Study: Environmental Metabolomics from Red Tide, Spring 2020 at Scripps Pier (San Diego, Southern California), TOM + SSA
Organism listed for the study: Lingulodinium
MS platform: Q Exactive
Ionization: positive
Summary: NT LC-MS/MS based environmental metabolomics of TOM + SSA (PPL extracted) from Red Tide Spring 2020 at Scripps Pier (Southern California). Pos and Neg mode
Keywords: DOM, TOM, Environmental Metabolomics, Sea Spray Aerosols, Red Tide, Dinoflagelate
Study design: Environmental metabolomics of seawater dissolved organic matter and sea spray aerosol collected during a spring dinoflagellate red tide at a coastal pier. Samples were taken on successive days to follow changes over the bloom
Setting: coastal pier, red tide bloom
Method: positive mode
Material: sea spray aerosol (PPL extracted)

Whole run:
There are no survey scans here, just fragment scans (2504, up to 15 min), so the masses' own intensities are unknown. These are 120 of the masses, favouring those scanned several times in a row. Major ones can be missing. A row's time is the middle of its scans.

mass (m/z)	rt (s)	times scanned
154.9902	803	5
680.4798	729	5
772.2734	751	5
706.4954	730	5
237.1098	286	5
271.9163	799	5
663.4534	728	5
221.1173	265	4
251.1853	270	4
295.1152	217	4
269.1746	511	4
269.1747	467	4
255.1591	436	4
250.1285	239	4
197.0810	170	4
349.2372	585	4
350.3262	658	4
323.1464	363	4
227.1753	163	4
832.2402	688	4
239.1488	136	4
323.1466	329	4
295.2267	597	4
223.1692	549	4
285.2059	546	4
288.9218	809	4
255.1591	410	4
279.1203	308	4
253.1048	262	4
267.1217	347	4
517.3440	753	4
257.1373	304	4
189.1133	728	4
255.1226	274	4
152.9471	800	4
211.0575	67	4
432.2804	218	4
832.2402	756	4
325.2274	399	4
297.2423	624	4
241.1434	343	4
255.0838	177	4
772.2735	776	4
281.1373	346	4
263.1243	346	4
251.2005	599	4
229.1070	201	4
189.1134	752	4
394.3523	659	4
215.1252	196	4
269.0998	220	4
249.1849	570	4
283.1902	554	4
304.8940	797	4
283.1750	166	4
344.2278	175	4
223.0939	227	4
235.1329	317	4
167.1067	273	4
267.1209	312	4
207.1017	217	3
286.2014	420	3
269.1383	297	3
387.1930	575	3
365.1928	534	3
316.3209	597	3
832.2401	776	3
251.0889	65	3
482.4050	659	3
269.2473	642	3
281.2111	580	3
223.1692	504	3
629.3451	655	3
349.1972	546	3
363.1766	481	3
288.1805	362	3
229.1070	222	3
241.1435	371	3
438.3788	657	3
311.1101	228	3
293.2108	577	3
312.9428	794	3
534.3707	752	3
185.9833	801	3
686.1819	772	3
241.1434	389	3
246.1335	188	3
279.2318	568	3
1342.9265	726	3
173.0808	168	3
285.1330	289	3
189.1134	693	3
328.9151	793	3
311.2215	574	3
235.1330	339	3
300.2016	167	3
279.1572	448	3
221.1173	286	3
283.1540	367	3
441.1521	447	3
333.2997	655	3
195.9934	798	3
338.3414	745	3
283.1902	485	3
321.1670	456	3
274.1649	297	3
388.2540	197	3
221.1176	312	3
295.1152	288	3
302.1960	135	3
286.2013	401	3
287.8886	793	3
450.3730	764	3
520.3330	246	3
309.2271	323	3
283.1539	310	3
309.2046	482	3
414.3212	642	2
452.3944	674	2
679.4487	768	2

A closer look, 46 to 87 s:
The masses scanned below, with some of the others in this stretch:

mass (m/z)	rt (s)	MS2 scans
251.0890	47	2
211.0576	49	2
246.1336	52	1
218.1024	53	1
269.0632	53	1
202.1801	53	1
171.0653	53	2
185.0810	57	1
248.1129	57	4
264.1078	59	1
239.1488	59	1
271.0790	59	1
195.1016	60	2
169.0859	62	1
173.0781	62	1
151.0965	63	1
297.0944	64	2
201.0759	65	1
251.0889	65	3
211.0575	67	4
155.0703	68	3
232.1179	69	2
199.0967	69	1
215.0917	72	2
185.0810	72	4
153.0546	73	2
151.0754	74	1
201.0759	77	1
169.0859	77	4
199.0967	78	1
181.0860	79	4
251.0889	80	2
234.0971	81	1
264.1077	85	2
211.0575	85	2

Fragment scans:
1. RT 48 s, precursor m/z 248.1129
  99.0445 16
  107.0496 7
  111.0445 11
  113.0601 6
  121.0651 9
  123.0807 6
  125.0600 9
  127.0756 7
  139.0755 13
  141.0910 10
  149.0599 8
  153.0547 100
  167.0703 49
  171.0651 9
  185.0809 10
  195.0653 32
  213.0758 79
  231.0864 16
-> Likely formula C10H14O6 ([M+NH4]+, ion C10H18NO6+). Confidence 0.99.
Assigned peaks:
231.0864: C10H15O6+ loss of NH3
213.0758: C10H13O5+ loss of H2O + NH3
195.0653: C10H11O4+ loss of 2 H2O + NH3
185.0809: C9H13O4+ loss of CH5NO2
171.0651: C8H11O4+ loss of C2H7NO2
167.0703: C9H11O3+
153.0547: C8H9O3+
149.0599: C9H9O2+
141.0910: C8H13O2+
139.0755: C8H11O2+
127.0756: C7H11O2+
125.0600: C7H9O2+
121.0651: C8H9O+
113.0601: C6H9O2+
111.0445: C6H7O2+
107.0496: C7H7O+
99.0445: C5H7O2+

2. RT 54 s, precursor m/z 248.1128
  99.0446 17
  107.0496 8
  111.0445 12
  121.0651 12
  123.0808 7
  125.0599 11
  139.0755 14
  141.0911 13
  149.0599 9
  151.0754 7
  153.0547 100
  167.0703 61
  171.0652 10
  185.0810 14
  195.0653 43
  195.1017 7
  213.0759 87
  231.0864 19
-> Likely formula C10H14O6 ([M+NH4]+, ion C10H18NO6+). Confidence 0.99.
Assigned peaks:
231.0864: C10H15O6+ loss of NH3
213.0759: C10H13O5+ loss of H2O + NH3
195.0653: C10H11O4+ loss of 2 H2O + NH3
185.0810: C9H13O4+ loss of CH5NO2
171.0652: C8H11O4+ loss of C2H7NO2
167.0703: C9H11O3+
153.0547: C8H9O3+
151.0754: C9H11O2+
149.0599: C9H9O2+
141.0911: C8H13O2+
139.0755: C8H11O2+
125.0599: C7H9O2+
121.0651: C8H9O+
111.0445: C6H7O2+
107.0496: C7H7O+
99.0446: C5H7O2+

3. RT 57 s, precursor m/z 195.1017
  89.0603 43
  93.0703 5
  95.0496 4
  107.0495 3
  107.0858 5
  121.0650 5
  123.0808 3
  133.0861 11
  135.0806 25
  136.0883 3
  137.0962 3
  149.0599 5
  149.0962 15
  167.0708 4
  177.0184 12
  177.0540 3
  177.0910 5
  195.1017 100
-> The ion is C11H15O3+. Confidence 1.00.
Assigned peaks:
195.1017: precursor
177.0910: C11H13O2+ loss of H2O
167.0708: C9H11O3+ loss of C2H4
149.0599: C9H9O2+ loss of C2H6O
121.0650: C8H9O+ loss of C3H6O2
107.0858: C8H11+ loss of C3H4O3
107.0495: C7H7O+ loss of C4H8O2
95.0496: C6H7O+
93.0703: C7H9+

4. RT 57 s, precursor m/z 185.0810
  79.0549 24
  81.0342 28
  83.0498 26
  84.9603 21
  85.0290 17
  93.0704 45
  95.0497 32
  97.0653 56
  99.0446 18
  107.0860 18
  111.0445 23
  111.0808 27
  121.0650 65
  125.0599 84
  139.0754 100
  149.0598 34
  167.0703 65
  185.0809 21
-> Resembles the [M+H]+ spectrum of Hydroxyphenyllactic acid (O=C(O)C(O)Cc1ccc(O)cc1, m/z 183.0652); the precursor differs by +H2. Ion C9H13O4+, neutral C9H12O4. The link is tentative.
Assigned peaks:
185.0809: precursor
167.0703: C9H11O3+ loss of H2O
149.0598: C9H9O2+ loss of 2 H2O
139.0754: C8H11O2+ loss of CH2O2
125.0599: C7H9O2+ loss of C2H4O2
121.0650: C8H9O+ loss of CH2O2 + H2O
111.0808: C7H11O+ loss of C2H2O3
97.0653: C6H9O+ loss of C3H4O3
95.0497: C6H7O+ loss of C3H6O3
93.0704: C7H9+ loss of C2H4O4
85.0290: C4H5O2+
79.0549: C6H7+

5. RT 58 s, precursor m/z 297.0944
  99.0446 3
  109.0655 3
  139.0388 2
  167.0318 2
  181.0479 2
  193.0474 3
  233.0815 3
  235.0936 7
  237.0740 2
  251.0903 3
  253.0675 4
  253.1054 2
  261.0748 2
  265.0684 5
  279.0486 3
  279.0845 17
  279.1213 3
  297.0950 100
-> Likely formula C12H18O7 ([M+Na]+, ion C12H18NaO7+). Confidence 0.91.
Assigned peaks:
297.0950: precursor
279.0845: C12H16NaO6+ loss of H2O
265.0684: C11H14NaO6+ loss of CH4O
253.1054: C11H18NaO5+ loss of CO2
251.0903: C11H16NaO5+ loss of CH2O2
237.0740: C10H14NaO5+ loss of C2H4O2
193.0474: C8H10NaO4+
181.0479: C7H10NaO4+
167.0318: C6H8NaO4+
139.0388: C7H7O3+
109.0655: C7H9O+
99.0446: C5H7O2+

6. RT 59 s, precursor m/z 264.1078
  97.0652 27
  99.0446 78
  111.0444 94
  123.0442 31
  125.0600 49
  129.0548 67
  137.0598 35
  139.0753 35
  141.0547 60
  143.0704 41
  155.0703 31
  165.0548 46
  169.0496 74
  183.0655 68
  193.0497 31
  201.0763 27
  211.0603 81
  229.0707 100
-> Likely formula C10H14O7 ([M+NH4]+, ion C10H18NO7+). Confidence 0.98.
Assigned peaks:
229.0707: C10H13O6+ loss of H2O + NH3
211.0603: C10H11O5+ loss of 2 H2O + NH3
201.0763: C9H13O5+ loss of CH5NO2
193.0497: C10H9O4+
183.0655: C9H11O4+
169.0496: C8H9O4+
165.0548: C9H9O3+
155.0703: C8H11O3+
143.0704: C7H11O3+
141.0547: C7H9O3+
139.0753: C8H11O2+
137.0598: C8H9O2+
129.0548: C6H9O3+
125.0600: C7H9O2+
123.0442: C7H7O2+
111.0444: C6H7O2+
99.0446: C5H7O2+
97.0652: C6H9O+

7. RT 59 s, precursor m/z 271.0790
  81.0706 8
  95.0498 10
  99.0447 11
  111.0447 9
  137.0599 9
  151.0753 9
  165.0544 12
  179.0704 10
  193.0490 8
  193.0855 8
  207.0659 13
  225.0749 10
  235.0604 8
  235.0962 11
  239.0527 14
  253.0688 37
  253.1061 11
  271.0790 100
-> Tentative composition C10H16NaO7+. Confidence 0.63.
Assigned peaks:
271.0790: precursor
253.0688: C10H14NaO6+ loss of H2O
239.0527: C9H12NaO6+ loss of CH4O
179.0704: C10H11O3+
165.0544: C9H9O3+
151.0753: C9H11O2+
137.0599: C8H9O2+
111.0447: C6H7O2+
99.0447: C5H7O2+
95.0498: C6H7O+
81.0706: C6H9+

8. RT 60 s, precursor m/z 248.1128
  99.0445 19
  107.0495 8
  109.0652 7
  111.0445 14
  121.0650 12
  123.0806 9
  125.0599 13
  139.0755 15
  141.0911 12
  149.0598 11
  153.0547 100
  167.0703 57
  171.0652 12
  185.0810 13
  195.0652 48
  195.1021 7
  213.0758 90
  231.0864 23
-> Likely formula C10H14O6 ([M+NH4]+, ion C10H18NO6+). Confidence 0.99.
Assigned peaks:
231.0864: C10H15O6+ loss of NH3
213.0758: C10H13O5+ loss of H2O + NH3
195.0652: C10H11O4+ loss of 2 H2O + NH3
185.0810: C9H13O4+ loss of CH5NO2
171.0652: C8H11O4+ loss of C2H7NO2
167.0703: C9H11O3+
153.0547: C8H9O3+
149.0598: C9H9O2+
141.0911: C8H13O2+
139.0755: C8H11O2+
125.0599: C7H9O2+
121.0650: C8H9O+
111.0445: C6H7O2+
109.0652: C7H9O+
107.0495: C7H7O+
99.0445: C5H7O2+

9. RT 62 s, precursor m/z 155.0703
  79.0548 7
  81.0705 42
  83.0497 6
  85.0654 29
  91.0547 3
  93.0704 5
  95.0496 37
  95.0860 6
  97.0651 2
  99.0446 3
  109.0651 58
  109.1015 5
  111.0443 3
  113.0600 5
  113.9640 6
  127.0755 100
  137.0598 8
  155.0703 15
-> The ion is C8H11O3+. Confidence 1.00.
Assigned peaks:
155.0703: precursor
137.0598: C8H9O2+ loss of H2O
127.0755: C7H11O2+ loss of CO
113.0600: C6H9O2+ loss of C2H2O
109.0651: C7H9O+ loss of CH2O2
95.0496: C6H7O+ loss of C2H4O2
93.0704: C7H9+ loss of CH2O3
85.0654: C5H9O+ loss of C3H2O2
83.0497: C5H7O+ loss of C3H4O2
81.0705: C6H9+ loss of C2H2O3
79.0548: C6H7+ loss of C2H4O3

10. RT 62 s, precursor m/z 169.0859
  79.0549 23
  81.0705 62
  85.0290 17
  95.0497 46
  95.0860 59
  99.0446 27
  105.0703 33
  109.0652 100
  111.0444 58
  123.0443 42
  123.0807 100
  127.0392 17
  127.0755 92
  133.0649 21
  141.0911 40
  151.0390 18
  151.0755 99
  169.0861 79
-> The ion is C9H13O3+. Confidence 1.00.
Assigned peaks:
169.0861: precursor
151.0755: C9H11O2+ loss of H2O
141.0911: C8H13O2+ loss of CO
133.0649: C9H9O+ loss of 2 H2O
127.0755: C7H11O2+ loss of C2H2O
127.0392: C6H7O3+ loss of C3H6
123.0443: C7H7O2+ loss of C2H6O
111.0444: C6H7O2+ loss of C3H6O
109.0652: C7H9O+ loss of C2H4O2
105.0703: C8H9+ loss of CH2O2 + H2O
99.0446: C5H7O2+ loss of C4H6O
95.0860: C7H11+ loss of C2H2O3
95.0497: C6H7O+ loss of C3H6O2
85.0290: C4H5O2+ loss of C5H8O
81.0705: C6H9+ loss of C3H4O3
79.0549: C6H7+ loss of C3H6O3

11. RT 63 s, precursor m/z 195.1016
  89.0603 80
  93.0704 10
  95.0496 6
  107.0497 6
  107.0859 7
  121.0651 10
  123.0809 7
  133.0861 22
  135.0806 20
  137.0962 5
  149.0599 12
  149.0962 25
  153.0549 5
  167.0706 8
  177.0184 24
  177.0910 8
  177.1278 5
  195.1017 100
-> Likely formula C11H14O3 ([M+H]+, ion C11H15O3+). Confidence 0.80.
Assigned peaks:
195.1017: precursor
177.0910: C11H13O2+ loss of H2O
167.0706: C9H11O3+ loss of C2H4
153.0549: C8H9O3+ loss of C3H6
149.0599: C9H9O2+ loss of C2H6O
121.0651: C8H9O+ loss of C3H6O2
107.0859: C8H11+ loss of C3H4O3
107.0497: C7H7O+ loss of C4H8O2
95.0496: C6H7O+
93.0704: C7H9+

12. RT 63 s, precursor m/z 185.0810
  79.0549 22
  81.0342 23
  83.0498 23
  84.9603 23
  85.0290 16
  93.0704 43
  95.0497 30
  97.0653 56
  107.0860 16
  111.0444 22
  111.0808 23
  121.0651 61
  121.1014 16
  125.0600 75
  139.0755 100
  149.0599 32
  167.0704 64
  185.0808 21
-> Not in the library, but it fragments like Hydroxyphenyllactic acid (O=C(O)C(O)Cc1ccc(O)cc1) offset by +2.0157 = +H2. Likely C9H12O4, observed as [M+H]+. The formula is firmer than the structure.
Assigned peaks:
185.0808: precursor
167.0704: C9H11O3+ loss of H2O
149.0599: C9H9O2+ loss of 2 H2O
139.0755: C8H11O2+ loss of CH2O2
125.0600: C7H9O2+ loss of C2H4O2
121.0651: C8H9O+ loss of CH2O2 + H2O
111.0808: C7H11O+ loss of C2H2O3
97.0653: C6H9O+ loss of C3H4O3
95.0497: C6H7O+ loss of C3H6O3
93.0704: C7H9+ loss of C2H4O4
85.0290: C4H5O2+
79.0549: C6H7+

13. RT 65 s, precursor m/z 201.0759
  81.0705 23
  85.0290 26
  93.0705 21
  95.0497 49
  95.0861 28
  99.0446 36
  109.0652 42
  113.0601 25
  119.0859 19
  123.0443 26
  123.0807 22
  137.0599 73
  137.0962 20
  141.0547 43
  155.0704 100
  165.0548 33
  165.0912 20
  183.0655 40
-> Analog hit: Hydroxyphenyllactic acid | O=C(O)C(O)Cc1ccc(O)cc1 | [M+H]+ | delta +18.0106 | +H2O. Ion formula C9H13O5+. Probably water added: a hydrated form, or a less dehydrated ion of the same compound; the site is not known. The link is tentative.
Assigned peaks:
183.0655: C9H11O4+ loss of H2O
165.0548: C9H9O3+ loss of 2 H2O
155.0704: C8H11O3+ loss of CH2O2
141.0547: C7H9O3+ loss of C2H4O2
137.0599: C8H9O2+ loss of CH2O2 + H2O
123.0443: C7H7O2+ loss of C2H6O3
113.0601: C6H9O2+ loss of C3H4O3
109.0652: C7H9O+ loss of C2H4O4
95.0861: C7H11+
95.0497: C6H7O+
93.0705: C7H9+
85.0290: C4H5O2+
81.0705: C6H9+

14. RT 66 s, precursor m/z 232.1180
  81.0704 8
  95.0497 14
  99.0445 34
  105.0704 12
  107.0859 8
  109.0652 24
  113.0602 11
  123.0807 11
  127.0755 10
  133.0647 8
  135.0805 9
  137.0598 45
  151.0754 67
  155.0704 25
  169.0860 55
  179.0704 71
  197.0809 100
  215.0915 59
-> Likely formula C10H14O5 ([M+NH4]+, ion C10H18NO5+). Confidence 0.99.
Assigned peaks:
215.0915: C10H15O5+ loss of NH3
197.0809: C10H13O4+ loss of H2O + NH3
179.0704: C10H11O3+ loss of 2 H2O + NH3
169.0860: C9H13O3+ loss of CH5NO2
155.0704: C8H11O3+ loss of C2H7NO2
151.0754: C9H11O2+
137.0598: C8H9O2+
133.0647: C9H9O+
127.0755: C7H11O2+
113.0602: C6H9O2+
109.0652: C7H9O+
107.0859: C8H11+
105.0704: C8H9+
99.0445: C5H7O2+
95.0497: C6H7O+
81.0704: C6H9+

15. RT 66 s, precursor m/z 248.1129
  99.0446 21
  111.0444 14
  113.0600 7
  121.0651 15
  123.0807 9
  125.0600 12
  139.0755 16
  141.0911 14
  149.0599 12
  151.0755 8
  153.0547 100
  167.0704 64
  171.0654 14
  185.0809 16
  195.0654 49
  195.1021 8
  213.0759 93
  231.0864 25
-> Likely formula C10H14O6 ([M+NH4]+, ion C10H18NO6+). Confidence 0.99.
Assigned peaks:
231.0864: C10H15O6+ loss of NH3
213.0759: C10H13O5+ loss of H2O + NH3
195.0654: C10H11O4+ loss of 2 H2O + NH3
185.0809: C9H13O4+ loss of CH5NO2
171.0654: C8H11O4+ loss of C2H7NO2
167.0704: C9H11O3+
153.0547: C8H9O3+
151.0755: C9H11O2+
149.0599: C9H9O2+
141.0911: C8H13O2+
139.0755: C8H11O2+
125.0600: C7H9O2+
121.0651: C8H9O+
113.0600: C6H9O2+
111.0444: C6H7O2+
99.0446: C5H7O2+

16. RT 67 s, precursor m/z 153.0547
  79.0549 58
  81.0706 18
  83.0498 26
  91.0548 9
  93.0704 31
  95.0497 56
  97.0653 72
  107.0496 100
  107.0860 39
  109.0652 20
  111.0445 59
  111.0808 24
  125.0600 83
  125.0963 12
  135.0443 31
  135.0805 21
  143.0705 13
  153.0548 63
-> The ion is C8H9O3+. May be an in-source fragment. Confidence 1.00.
Assigned peaks:
153.0548: precursor
135.0443: C8H7O2+ loss of H2O
125.0600: C7H9O2+ loss of CO
111.0445: C6H7O2+ loss of C2H2O
109.0652: C7H9O+ loss of CO2
107.0496: C7H7O+ loss of CH2O2
97.0653: C6H9O+ loss of C2O2
95.0497: C6H7O+ loss of C2H2O2
91.0548: C7H7+ loss of CH2O3
83.0498: C5H7O+ loss of C3H2O2
81.0706: C6H9+ loss of C2O3
79.0549: C6H7+ loss of C2H2O3

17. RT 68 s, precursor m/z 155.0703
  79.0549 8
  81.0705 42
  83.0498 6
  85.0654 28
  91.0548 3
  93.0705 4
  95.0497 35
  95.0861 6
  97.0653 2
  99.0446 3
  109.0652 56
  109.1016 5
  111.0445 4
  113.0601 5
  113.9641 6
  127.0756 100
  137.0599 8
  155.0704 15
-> The ion is C8H11O3+. Confidence 1.00.
Assigned peaks:
155.0704: precursor
137.0599: C8H9O2+ loss of H2O
127.0756: C7H11O2+ loss of CO
113.0601: C6H9O2+ loss of C2H2O
109.0652: C7H9O+ loss of CH2O2
95.0497: C6H7O+ loss of C2H4O2
93.0705: C7H9+ loss of CH2O3
85.0654: C5H9O+ loss of C3H2O2
83.0498: C5H7O+ loss of C3H4O2
81.0705: C6H9+ loss of C2H2O3
79.0549: C6H7+ loss of C2H4O3

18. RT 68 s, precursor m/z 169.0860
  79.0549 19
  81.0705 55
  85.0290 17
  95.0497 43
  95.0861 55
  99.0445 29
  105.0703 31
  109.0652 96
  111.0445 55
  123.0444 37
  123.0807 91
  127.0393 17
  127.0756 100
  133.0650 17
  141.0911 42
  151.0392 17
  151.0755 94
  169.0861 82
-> The ion is C9H13O3+. Confidence 1.00.
Assigned peaks:
169.0861: precursor
151.0755: C9H11O2+ loss of H2O
141.0911: C8H13O2+ loss of CO
133.0650: C9H9O+ loss of 2 H2O
127.0756: C7H11O2+ loss of C2H2O
127.0393: C6H7O3+ loss of C3H6
123.0444: C7H7O2+ loss of C2H6O
111.0445: C6H7O2+ loss of C3H6O
109.0652: C7H9O+ loss of C2H4O2
105.0703: C8H9+ loss of CH2O2 + H2O
99.0445: C5H7O2+ loss of C4H6O
95.0861: C7H11+ loss of C2H2O3
95.0497: C6H7O+ loss of C3H6O2
85.0290: C4H5O2+ loss of C5H8O
81.0705: C6H9+ loss of C3H4O3
79.0549: C6H7+ loss of C3H6O3

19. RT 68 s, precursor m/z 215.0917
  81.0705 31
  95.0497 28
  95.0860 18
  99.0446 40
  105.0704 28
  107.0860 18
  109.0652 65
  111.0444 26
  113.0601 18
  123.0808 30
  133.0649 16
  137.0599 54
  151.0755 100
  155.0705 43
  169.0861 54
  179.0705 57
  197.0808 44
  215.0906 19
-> The ion is C10H15O5+. Confidence 1.00.
Assigned peaks:
215.0906: precursor
197.0808: C10H13O4+ loss of H2O
179.0705: C10H11O3+ loss of 2 H2O
169.0861: C9H13O3+ loss of CH2O2
155.0705: C8H11O3+ loss of C2H4O2
151.0755: C9H11O2+ loss of CH2O2 + H2O
137.0599: C8H9O2+ loss of C2H6O3
133.0649: C9H9O+
113.0601: C6H9O2+
111.0444: C6H7O2+
109.0652: C7H9O+
107.0860: C8H11+
105.0704: C8H9+
99.0446: C5H7O2+
95.0860: C7H11+
95.0497: C6H7O+
81.0705: C6H9+

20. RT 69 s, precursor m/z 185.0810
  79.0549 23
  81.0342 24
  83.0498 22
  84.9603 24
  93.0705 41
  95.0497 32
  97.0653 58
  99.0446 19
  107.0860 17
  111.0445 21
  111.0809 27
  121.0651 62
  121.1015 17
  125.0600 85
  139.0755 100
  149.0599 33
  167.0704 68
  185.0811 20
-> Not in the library, but it fragments like Hydroxyphenyllactic acid (O=C(O)C(O)Cc1ccc(O)cc1) offset by +2.0157 = +H2. Likely C9H12O4, observed as [M+H]+. The scaffold is a hypothesis.
Assigned peaks:
185.0811: precursor
167.0704: C9H11O3+ loss of H2O
149.0599: C9H9O2+ loss of 2 H2O
139.0755: C8H11O2+ loss of CH2O2
125.0600: C7H9O2+ loss of C2H4O2
121.0651: C8H9O+ loss of CH2O2 + H2O
111.0809: C7H11O+ loss of C2H2O3
97.0653: C6H9O+ loss of C3H4O3
95.0497: C6H7O+ loss of C3H6O3
93.0705: C7H9+ loss of C2H4O4
79.0549: C6H7+

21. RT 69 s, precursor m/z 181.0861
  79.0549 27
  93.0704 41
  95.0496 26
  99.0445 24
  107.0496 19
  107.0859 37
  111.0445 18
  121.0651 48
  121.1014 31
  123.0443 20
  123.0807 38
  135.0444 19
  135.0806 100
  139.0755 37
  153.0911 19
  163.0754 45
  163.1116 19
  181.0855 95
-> The ion is C10H13O3+. Confidence 1.00.
Assigned peaks:
181.0855: precursor
163.0754: C10H11O2+ loss of H2O
153.0911: C9H13O2+ loss of CO
139.0755: C8H11O2+ loss of C2H2O
135.0444: C8H7O2+ loss of C2H6O
123.0443: C7H7O2+ loss of C3H6O
121.0651: C8H9O+ loss of C2H4O2
111.0445: C6H7O2+ loss of C4H6O
107.0859: C8H11+ loss of C2H2O3
107.0496: C7H7O+ loss of C3H6O2
99.0445: C5H7O2+ loss of C5H6O
95.0496: C6H7O+ loss of C4H6O2
93.0704: C7H9+ loss of C3H4O3
79.0549: C6H7+

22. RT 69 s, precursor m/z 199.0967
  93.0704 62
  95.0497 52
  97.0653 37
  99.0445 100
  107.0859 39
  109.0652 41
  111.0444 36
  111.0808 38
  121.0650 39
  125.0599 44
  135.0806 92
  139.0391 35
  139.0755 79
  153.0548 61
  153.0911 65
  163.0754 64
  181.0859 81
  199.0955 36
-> Likely formula C10H14O4 ([M+H]+, ion C10H15O4+). Confidence 0.84.
Assigned peaks:
199.0955: precursor
181.0859: C10H13O3+ loss of H2O
163.0754: C10H11O2+ loss of 2 H2O
153.0911: C9H13O2+ loss of CH2O2
153.0548: C8H9O3+ loss of C2H6O
139.0755: C8H11O2+ loss of C2H4O2
139.0391: C7H7O3+ loss of C3H8O
125.0599: C7H9O2+ loss of C3H6O2
121.0650: C8H9O+ loss of C2H6O3
111.0808: C7H11O+ loss of C3H4O3
111.0444: C6H7O2+ loss of C4H8O2
109.0652: C7H9O+ loss of C3H6O3
107.0859: C8H11+ loss of C2H4O4
99.0445: C5H7O2+
97.0653: C6H9O+
95.0497: C6H7O+
93.0704: C7H9+

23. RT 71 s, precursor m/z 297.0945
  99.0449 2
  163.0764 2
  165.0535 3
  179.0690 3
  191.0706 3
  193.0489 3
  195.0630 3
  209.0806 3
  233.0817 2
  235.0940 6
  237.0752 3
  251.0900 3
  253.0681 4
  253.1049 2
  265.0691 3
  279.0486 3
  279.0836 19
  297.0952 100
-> Likely formula C12H18O7 ([M+Na]+, ion C12H18NaO7+). Confidence 1.00.
Assigned peaks:
297.0952: precursor
279.0836: C12H16NaO6+ loss of H2O
265.0691: C11H14NaO6+ loss of CH4O
253.1049: C11H18NaO5+ loss of CO2
253.0681: C10H14NaO6+ loss of C2H4O
251.0900: C11H16NaO5+ loss of CH2O2
235.0940: C11H16NaO4+ loss of CH2O3
209.0806: C11H13O4+
195.0630: C8H12NaO4+
191.0706: C11H11O3+
179.0690: C8H12NaO3+
165.0535: C7H10NaO3+
163.0764: C10H11O2+
99.0449: C5H7O2+
Possible structures for C12H18O7 [M+Na]+ (probability):
Diprogulic acid, CC1(C)OCC2OC3(C(=O)O)OC(C)(C)OC3C2O1, p=44%
CC(C)C12OC(=O)C3(O)C(CO)OC(OC1C)C32O, p=5%
CC1(C)C2(O)OC(C(=O)O)C3(O)C(C)(C)C3(O)C12O, p=5%
other, p=46%

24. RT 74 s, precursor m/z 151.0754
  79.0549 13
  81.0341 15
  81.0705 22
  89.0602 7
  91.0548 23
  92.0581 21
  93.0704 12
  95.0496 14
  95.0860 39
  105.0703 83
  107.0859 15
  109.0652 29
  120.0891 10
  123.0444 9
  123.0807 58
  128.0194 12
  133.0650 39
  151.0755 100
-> The ion is C9H11O2+. Confidence 1.00.
Assigned peaks:
151.0755: precursor
133.0650: C9H9O+ loss of H2O
123.0444: C7H7O2+ loss of C2H4
109.0652: C7H9O+ loss of C2H2O
107.0859: C8H11+ loss of CO2
105.0703: C8H9+ loss of CH2O2
95.0860: C7H11+ loss of C2O2
95.0496: C6H7O+ loss of C3H4O
93.0704: C7H9+ loss of C2H2O2
91.0548: C7H7+ loss of C2H4O2
81.0705: C6H9+ loss of C3H2O2
81.0341: C5H5O+ loss of C4H6O
79.0549: C6H7+ loss of C3H4O2

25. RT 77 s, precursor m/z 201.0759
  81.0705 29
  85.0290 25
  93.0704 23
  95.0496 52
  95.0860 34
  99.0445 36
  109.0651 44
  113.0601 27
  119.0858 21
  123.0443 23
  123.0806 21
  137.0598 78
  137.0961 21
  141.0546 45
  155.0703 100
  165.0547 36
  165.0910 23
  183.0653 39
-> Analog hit: Hydroxyphenyllactic acid | O=C(O)C(O)Cc1ccc(O)cc1 | [M+H]+ | delta +18.0106 | +H2O. Ion formula C9H13O5+. Suggests water added: a hydrated form, or a less dehydrated ion of the same compound. The scaffold is a hypothesis.
Assigned peaks:
183.0653: C9H11O4+ loss of H2O
165.0547: C9H9O3+ loss of 2 H2O
155.0703: C8H11O3+ loss of CH2O2
141.0546: C7H9O3+ loss of C2H4O2
137.0598: C8H9O2+ loss of CH2O2 + H2O
123.0443: C7H7O2+ loss of C2H6O3
113.0601: C6H9O2+ loss of C3H4O3
109.0651: C7H9O+ loss of C2H4O4
95.0860: C7H11+
95.0496: C6H7O+
93.0704: C7H9+
85.0290: C4H5O2+
81.0705: C6H9+

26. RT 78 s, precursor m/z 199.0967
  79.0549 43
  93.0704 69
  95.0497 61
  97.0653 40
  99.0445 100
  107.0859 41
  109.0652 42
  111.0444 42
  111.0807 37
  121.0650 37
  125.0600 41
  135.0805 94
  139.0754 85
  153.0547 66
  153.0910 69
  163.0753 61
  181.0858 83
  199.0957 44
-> The ion is C10H15O4+. Confidence 1.00.
Assigned peaks:
199.0957: precursor
181.0858: C10H13O3+ loss of H2O
163.0753: C10H11O2+ loss of 2 H2O
153.0910: C9H13O2+ loss of CH2O2
153.0547: C8H9O3+ loss of C2H6O
139.0754: C8H11O2+ loss of C2H4O2
125.0600: C7H9O2+ loss of C3H6O2
121.0650: C8H9O+ loss of C2H6O3
111.0807: C7H11O+ loss of C3H4O3
111.0444: C6H7O2+ loss of C4H8O2
109.0652: C7H9O+ loss of C3H6O3
107.0859: C8H11+ loss of C2H4O4
99.0445: C5H7O2+
97.0653: C6H9O+
95.0497: C6H7O+
93.0704: C7H9+
79.0549: C6H7+

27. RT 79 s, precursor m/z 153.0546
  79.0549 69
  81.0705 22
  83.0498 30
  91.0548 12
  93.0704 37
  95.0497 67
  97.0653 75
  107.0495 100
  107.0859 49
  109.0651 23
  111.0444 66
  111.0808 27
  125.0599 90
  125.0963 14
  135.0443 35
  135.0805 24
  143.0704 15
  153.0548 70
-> The ion is C8H9O3+. Confidence 1.00.
Assigned peaks:
153.0548: precursor
135.0443: C8H7O2+ loss of H2O
125.0599: C7H9O2+ loss of CO
111.0444: C6H7O2+ loss of C2H2O
109.0651: C7H9O+ loss of CO2
107.0495: C7H7O+ loss of CH2O2
97.0653: C6H9O+ loss of C2O2
95.0497: C6H7O+ loss of C2H2O2
91.0548: C7H7+ loss of CH2O3
83.0498: C5H7O+ loss of C3H2O2
81.0705: C6H9+ loss of C2O3
79.0549: C6H7+ loss of C2H2O3

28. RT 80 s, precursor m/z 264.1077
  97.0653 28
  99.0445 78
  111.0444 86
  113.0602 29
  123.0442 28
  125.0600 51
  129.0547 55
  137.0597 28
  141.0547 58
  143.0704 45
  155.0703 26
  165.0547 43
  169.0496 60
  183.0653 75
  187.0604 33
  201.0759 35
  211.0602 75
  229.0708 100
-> Likely formula C10H14O7 ([M+NH4]+, ion C10H18NO7+). Confidence 0.98.
Assigned peaks:
229.0708: C10H13O6+ loss of H2O + NH3
211.0602: C10H11O5+ loss of 2 H2O + NH3
201.0759: C9H13O5+ loss of CH5NO2
187.0604: C8H11O5+ loss of C2H7NO2
183.0653: C9H11O4+
169.0496: C8H9O4+
165.0547: C9H9O3+
155.0703: C8H11O3+
143.0704: C7H11O3+
141.0547: C7H9O3+
137.0597: C8H9O2+
129.0547: C6H9O3+
125.0600: C7H9O2+
123.0442: C7H7O2+
113.0602: C6H9O2+
111.0444: C6H7O2+
99.0445: C5H7O2+
97.0653: C6H9O+

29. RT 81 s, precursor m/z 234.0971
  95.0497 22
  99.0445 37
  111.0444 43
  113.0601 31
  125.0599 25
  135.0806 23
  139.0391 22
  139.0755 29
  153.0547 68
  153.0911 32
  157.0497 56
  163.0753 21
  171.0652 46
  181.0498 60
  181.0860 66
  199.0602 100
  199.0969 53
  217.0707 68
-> Likely formula C9H12O6 ([M+NH4]+, ion C9H16NO6+). Confidence 0.98.
Assigned peaks:
217.0707: C9H13O6+ loss of NH3
199.0602: C9H11O5+ loss of H2O + NH3
181.0498: C9H9O4+ loss of 2 H2O + NH3
171.0652: C8H11O4+ loss of CH5NO2
157.0497: C7H9O4+ loss of C2H7NO2
153.0547: C8H9O3+
139.0755: C8H11O2+ loss of CH5NO4
139.0391: C7H7O3+
125.0599: C7H9O2+
113.0601: C6H9O2+
111.0444: C6H7O2+
99.0445: C5H7O2+
95.0497: C6H7O+

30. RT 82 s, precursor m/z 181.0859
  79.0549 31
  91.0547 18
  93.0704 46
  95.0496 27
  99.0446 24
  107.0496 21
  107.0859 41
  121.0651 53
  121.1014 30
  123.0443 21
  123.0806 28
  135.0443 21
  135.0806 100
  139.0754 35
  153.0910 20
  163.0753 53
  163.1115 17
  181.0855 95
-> The ion is C10H13O3+. Confidence 1.00.
Assigned peaks:
181.0855: precursor
163.0753: C10H11O2+ loss of H2O
153.0910: C9H13O2+ loss of CO
139.0754: C8H11O2+ loss of C2H2O
135.0443: C8H7O2+ loss of C2H6O
123.0443: C7H7O2+ loss of C3H6O
121.0651: C8H9O+ loss of C2H4O2
107.0859: C8H11+ loss of C2H2O3
107.0496: C7H7O+ loss of C3H6O2
99.0446: C5H7O2+ loss of C5H6O
95.0496: C6H7O+ loss of C4H6O2
93.0704: C7H9+ loss of C3H4O3
91.0547: C7H7+ loss of C3H6O3
79.0549: C6H7+

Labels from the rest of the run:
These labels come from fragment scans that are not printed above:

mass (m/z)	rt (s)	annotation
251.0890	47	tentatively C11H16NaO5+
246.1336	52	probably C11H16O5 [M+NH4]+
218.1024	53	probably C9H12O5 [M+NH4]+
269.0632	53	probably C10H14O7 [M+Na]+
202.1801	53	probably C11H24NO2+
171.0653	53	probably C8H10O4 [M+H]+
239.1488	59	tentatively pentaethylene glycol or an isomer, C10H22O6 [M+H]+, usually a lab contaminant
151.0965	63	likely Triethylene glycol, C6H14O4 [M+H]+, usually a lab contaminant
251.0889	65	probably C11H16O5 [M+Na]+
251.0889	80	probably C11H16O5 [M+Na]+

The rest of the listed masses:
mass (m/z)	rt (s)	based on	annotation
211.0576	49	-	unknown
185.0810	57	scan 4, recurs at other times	probably C9H12O4 [M+H]+ (perhaps background, or a peak's tail)
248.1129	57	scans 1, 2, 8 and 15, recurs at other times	probably C10H14O6 [M+NH4]+ (perhaps background, or a peak's tail)
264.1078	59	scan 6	probably C10H14O7 [M+NH4]+
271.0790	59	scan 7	tentatively C10H16NaO7+
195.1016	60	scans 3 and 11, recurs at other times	probably C11H14O3 [M+H]+ (perhaps background, or a peak's tail)
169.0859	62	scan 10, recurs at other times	C9H13O3+ (perhaps background, or a peak's tail)
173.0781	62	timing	probably [M+Na]+ of the molecule that gives 151.0965 (likely Triethylene glycol), usually a lab contaminant
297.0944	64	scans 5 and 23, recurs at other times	probably C12H18O7 [M+Na]+ (perhaps background, or a peak's tail)
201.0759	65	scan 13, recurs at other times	C9H13O5+ (perhaps background, or a peak's tail)
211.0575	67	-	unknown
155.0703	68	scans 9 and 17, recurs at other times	C8H11O3+ (perhaps background, or a peak's tail)
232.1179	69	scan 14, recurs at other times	probably C10H14O5 [M+NH4]+ (perhaps background, or a peak's tail)
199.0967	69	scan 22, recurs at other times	probably C10H14O4 [M+H]+ (perhaps background, or a peak's tail)
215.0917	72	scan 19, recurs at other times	C10H15O5+ (perhaps background, or a peak's tail)
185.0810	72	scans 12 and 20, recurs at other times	probably C9H12O4 [M+H]+ (perhaps background, or a peak's tail)
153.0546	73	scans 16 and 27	C8H9O3+
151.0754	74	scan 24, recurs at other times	C9H11O2+ (perhaps background, or a peak's tail)
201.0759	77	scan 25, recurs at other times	C9H13O5+ (perhaps background, or a peak's tail)
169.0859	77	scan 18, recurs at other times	C9H13O3+ (perhaps background, or a peak's tail)
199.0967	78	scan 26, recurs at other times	C10H15O4+ (perhaps background, or a peak's tail)
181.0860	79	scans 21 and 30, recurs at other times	C10H13O3+ (perhaps background, or a peak's tail)
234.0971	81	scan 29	probably C9H12O6 [M+NH4]+
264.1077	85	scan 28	probably C10H14O7 [M+NH4]+
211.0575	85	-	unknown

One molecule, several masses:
- At 63 s, 2 masses probably come from one molecule, likely Triethylene glycol (C6H14O4), usually a lab contaminant: 151.0965 [M+H]+ and 173.0781 [M+Na]+.